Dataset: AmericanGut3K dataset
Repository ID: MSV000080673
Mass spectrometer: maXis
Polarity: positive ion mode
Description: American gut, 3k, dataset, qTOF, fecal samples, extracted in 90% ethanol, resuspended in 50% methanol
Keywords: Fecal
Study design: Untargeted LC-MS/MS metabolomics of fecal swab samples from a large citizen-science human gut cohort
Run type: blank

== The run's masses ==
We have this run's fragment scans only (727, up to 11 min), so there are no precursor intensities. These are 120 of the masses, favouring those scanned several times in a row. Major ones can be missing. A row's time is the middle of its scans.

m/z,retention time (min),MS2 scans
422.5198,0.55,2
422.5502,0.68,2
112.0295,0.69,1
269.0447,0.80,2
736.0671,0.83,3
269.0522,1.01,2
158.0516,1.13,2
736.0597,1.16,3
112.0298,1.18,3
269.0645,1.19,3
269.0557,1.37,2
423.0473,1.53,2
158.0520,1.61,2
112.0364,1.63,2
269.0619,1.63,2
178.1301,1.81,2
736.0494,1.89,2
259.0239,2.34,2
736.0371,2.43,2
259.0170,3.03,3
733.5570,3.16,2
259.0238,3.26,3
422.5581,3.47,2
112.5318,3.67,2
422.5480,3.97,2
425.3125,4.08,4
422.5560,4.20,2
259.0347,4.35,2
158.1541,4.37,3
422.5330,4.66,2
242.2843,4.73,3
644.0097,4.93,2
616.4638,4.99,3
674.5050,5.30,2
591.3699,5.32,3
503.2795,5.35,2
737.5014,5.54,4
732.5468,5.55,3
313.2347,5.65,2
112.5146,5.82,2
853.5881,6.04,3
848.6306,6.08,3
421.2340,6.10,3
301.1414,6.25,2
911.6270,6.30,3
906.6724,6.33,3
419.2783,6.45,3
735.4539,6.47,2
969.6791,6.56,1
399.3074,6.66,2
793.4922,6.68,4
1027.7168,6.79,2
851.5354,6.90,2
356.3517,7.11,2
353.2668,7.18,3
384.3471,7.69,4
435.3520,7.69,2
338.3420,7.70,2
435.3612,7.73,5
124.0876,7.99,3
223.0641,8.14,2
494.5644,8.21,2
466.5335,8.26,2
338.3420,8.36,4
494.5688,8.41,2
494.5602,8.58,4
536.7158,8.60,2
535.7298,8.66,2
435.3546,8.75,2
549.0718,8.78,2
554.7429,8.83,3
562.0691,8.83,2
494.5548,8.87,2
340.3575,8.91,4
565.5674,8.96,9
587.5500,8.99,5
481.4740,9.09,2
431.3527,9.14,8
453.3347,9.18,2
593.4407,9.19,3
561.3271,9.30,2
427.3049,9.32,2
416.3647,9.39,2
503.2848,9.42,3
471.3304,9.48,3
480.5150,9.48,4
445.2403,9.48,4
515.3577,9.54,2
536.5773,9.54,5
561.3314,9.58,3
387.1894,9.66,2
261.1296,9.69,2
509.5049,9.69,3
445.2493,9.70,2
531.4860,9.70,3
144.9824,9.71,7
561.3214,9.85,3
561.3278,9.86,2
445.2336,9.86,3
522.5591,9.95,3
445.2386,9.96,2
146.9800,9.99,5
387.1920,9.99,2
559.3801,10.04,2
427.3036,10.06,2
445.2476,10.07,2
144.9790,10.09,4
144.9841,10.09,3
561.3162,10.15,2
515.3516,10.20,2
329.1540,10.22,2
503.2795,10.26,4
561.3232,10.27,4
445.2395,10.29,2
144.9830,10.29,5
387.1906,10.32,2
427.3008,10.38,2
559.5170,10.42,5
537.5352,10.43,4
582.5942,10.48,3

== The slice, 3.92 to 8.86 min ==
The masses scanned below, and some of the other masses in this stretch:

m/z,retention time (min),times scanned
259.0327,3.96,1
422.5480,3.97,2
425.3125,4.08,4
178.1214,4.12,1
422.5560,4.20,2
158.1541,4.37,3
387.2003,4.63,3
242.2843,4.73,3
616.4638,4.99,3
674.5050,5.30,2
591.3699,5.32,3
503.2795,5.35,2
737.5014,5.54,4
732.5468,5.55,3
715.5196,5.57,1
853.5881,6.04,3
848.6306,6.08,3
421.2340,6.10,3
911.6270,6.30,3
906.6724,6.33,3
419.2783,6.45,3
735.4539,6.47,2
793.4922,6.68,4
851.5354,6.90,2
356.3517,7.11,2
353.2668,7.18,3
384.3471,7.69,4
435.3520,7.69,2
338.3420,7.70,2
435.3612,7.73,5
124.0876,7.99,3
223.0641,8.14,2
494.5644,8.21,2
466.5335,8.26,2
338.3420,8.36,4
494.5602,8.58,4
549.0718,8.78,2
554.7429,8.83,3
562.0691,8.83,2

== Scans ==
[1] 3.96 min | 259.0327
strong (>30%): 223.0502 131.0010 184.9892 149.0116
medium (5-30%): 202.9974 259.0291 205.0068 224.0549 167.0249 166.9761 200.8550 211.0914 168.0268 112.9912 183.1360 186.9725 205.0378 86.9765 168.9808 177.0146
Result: Reads as metal adduct ion.

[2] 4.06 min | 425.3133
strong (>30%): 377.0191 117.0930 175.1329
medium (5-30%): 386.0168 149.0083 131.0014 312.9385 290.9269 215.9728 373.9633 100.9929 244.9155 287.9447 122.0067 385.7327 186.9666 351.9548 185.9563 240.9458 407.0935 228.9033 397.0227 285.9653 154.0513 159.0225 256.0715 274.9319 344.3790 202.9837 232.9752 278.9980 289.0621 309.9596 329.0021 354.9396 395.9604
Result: Best ion formula, uncertain: C21H45O8+. A better scan would help confirm this. Some main peaks are unassigned, so the spectrum may be mixed.

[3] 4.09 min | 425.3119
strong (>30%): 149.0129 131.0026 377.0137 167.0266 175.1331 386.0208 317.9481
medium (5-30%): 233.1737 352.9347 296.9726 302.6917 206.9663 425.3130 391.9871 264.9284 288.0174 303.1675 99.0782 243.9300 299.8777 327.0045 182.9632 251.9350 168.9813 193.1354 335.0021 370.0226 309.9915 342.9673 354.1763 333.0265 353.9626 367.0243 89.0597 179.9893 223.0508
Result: Best ion formula, uncertain: C21H45O8+. A better scan would help confirm this. Some main peaks are unassigned, so the spectrum may be mixed.

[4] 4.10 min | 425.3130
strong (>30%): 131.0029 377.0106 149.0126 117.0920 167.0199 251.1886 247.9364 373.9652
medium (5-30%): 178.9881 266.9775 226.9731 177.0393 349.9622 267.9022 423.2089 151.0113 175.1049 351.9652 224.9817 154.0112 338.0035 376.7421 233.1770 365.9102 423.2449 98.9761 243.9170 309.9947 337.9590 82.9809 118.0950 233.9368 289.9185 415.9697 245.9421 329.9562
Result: Best ion formula, uncertain: C21H45O8+. A better scan would help confirm this. Some main peaks are unassigned, so the spectrum may be mixed.

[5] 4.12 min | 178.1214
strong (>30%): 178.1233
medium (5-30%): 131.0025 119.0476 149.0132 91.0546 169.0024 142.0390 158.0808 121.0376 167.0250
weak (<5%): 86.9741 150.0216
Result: The ion is C11H16NO+. A better scan would help confirm this.

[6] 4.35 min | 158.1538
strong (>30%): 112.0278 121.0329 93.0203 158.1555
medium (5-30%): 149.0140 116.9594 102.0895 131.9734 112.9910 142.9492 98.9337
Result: Best ion formula, uncertain: C9H20NO+. Some main peaks are unassigned, so the spectrum may be mixed.

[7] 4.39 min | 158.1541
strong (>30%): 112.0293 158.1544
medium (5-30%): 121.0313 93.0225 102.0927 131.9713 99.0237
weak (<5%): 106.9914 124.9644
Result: Best ion formula, uncertain: C9H20NO+. Some main peaks are unassigned, so the spectrum may be mixed.

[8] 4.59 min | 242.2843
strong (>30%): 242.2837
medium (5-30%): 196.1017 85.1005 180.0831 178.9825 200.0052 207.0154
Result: The ion is C16H36N+.

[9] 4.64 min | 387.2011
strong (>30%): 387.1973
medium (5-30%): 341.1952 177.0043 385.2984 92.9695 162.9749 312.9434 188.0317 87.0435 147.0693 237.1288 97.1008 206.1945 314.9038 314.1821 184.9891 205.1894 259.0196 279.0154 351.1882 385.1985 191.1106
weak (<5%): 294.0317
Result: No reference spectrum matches. Formula: undetermined. Mass differences fit CH2O2 to 341.1952. Low-mass fragments fit 97.1008 C7H13+, 87.0435 C4H7O2+.

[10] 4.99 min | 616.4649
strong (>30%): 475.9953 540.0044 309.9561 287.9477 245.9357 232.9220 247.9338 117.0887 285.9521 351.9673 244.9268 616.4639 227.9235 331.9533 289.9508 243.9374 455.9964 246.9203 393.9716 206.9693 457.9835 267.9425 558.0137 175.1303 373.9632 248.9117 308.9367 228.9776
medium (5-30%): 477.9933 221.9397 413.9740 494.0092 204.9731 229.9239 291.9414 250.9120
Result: Best ion formula, uncertain: C30H66NO11+. A better scan would help confirm this. Some main peaks are unassigned, so the spectrum may be mixed.

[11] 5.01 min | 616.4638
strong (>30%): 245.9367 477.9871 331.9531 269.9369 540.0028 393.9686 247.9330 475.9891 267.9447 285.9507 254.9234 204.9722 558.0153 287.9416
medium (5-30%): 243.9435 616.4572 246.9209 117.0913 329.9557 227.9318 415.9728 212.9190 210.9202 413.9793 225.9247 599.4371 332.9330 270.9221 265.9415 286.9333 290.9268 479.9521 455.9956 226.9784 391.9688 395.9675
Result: Best ion formula, uncertain: C30H66NO11+. A better scan would help confirm this. Some main peaks are unassigned, so the spectrum may be mixed.

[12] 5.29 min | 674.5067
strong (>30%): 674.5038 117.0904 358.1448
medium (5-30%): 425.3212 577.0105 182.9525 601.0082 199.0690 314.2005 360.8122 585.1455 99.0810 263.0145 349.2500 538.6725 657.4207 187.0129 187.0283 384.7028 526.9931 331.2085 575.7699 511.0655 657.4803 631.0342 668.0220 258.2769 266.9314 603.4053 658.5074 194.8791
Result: The ion is C33H72NO12+. A better scan would help confirm this.

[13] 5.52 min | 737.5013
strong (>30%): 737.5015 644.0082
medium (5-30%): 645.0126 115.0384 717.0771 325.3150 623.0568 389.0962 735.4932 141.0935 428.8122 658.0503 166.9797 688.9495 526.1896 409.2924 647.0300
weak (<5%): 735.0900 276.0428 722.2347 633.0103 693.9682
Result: Best ion formula, uncertain: C36H74NaO13+. Another ion of the same compound would help confirm this.

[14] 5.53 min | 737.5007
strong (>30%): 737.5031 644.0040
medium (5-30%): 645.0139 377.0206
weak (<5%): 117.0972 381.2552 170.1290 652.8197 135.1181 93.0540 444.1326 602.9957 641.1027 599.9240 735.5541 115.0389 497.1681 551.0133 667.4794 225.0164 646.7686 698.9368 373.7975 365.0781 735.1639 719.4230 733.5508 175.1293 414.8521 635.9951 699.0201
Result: Best ion formula, uncertain: C36H74NaO13+. Another ion of the same compound would help confirm this.

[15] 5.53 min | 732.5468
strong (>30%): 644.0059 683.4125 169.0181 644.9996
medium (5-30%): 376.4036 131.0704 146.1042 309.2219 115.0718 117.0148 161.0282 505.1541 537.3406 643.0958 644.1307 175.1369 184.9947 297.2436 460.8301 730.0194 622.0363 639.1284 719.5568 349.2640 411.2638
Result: Best ion formula, uncertain: C36H78NO13+. A better scan would help confirm this. Some main peaks are unassigned, so the spectrum may be mixed.

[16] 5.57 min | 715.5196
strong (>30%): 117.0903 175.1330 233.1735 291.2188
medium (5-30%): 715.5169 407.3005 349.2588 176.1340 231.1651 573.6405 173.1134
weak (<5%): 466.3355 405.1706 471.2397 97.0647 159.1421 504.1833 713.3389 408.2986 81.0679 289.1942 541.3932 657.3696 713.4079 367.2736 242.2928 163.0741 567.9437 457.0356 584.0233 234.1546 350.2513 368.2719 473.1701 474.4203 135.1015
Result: Tentatively PPG (12), CC(O)COC(C)COC(C)COC(C)COC(C)COC(C)COC(C)COC(C)COC(C)COC(C)COC(C)COC(C)CO (C36H74O13, [M+H]+).
Ranked candidates for C36H74O13 [M+H]+: PPG (12), CC(O)COC(C)COC(C)COC(C)COC(C)COC(C)COC(C)COC(C)COC(C)COC(C)COC(C)COC(C)CO (69%) | none of these (31%)
Peak assignments: m/z 715.5169 C36H75O13+ (precursor) | m/z 407.3005 C21H43O7+ | m/z 349.2588 C18H37O6+ | m/z 233.1735 C12H25O4+ | m/z 175.1330 C9H19O3+ | m/z 117.0903 C6H13O2+ | m/z 97.0647 C6H9O+

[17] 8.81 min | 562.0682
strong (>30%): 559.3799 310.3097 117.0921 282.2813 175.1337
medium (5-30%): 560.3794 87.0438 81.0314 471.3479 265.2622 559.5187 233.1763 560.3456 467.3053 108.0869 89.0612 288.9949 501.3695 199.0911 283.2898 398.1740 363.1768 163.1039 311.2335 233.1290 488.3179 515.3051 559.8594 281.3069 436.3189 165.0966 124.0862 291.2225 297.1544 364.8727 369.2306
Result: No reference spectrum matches. Formula: undetermined. Low-mass fragments fit 124.0862 C6H10N3+, 87.0438 C4H7O2+.

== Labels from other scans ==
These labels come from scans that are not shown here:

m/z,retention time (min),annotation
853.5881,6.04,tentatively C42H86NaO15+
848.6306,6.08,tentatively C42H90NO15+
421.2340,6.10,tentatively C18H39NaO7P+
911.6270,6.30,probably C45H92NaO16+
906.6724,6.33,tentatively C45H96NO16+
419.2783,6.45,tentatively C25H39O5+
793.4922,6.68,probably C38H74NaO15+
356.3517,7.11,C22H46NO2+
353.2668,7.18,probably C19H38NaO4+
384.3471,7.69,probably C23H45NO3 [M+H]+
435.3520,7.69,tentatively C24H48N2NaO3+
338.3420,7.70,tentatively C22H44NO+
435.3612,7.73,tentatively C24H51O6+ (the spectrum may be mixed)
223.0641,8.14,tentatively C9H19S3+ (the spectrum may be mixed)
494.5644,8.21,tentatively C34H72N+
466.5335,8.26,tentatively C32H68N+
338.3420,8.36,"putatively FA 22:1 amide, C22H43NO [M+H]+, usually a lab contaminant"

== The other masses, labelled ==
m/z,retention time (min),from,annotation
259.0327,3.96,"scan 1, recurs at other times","probably a metal adduct ion (perhaps background, or a peak's tail)"
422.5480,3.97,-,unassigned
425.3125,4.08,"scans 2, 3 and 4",tentatively C21H45O8+ (the spectrum may be mixed)
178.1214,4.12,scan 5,probably C11H16NO+
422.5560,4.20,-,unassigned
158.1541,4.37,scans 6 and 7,tentatively C9H20NO+ (the spectrum may be mixed)
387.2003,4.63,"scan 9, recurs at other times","unassigned (perhaps background, or a peak's tail)"
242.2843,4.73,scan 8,probably C16H36N+
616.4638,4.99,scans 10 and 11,tentatively C30H66NO11+ (the spectrum may be mixed)
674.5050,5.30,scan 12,probably C33H72NO12+
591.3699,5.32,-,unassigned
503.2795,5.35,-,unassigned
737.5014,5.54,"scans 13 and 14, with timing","probably [M+Na]+ of the molecule that gives 715.5196 (tentatively PPG (12)), usually a lab contaminant"
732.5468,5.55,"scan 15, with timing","probably [M+NH4]+ of the molecule that gives 715.5196 (tentatively PPG (12)), usually a lab contaminant"
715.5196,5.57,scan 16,"tentatively PPG (12), C36H74O13 [M+H]+, usually a lab contaminant"
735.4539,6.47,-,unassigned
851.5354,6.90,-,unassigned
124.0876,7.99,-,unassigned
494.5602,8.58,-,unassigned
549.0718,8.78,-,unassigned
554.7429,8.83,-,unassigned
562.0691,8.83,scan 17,unassigned

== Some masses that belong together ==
- At 5.57 min, 3 masses probably come from one molecule, tentatively PPG (12) (C36H74O13), usually a lab contaminant: 715.5196 [M+H]+, 737.5014 [M+Na]+ and 732.5468 [M+NH4]+.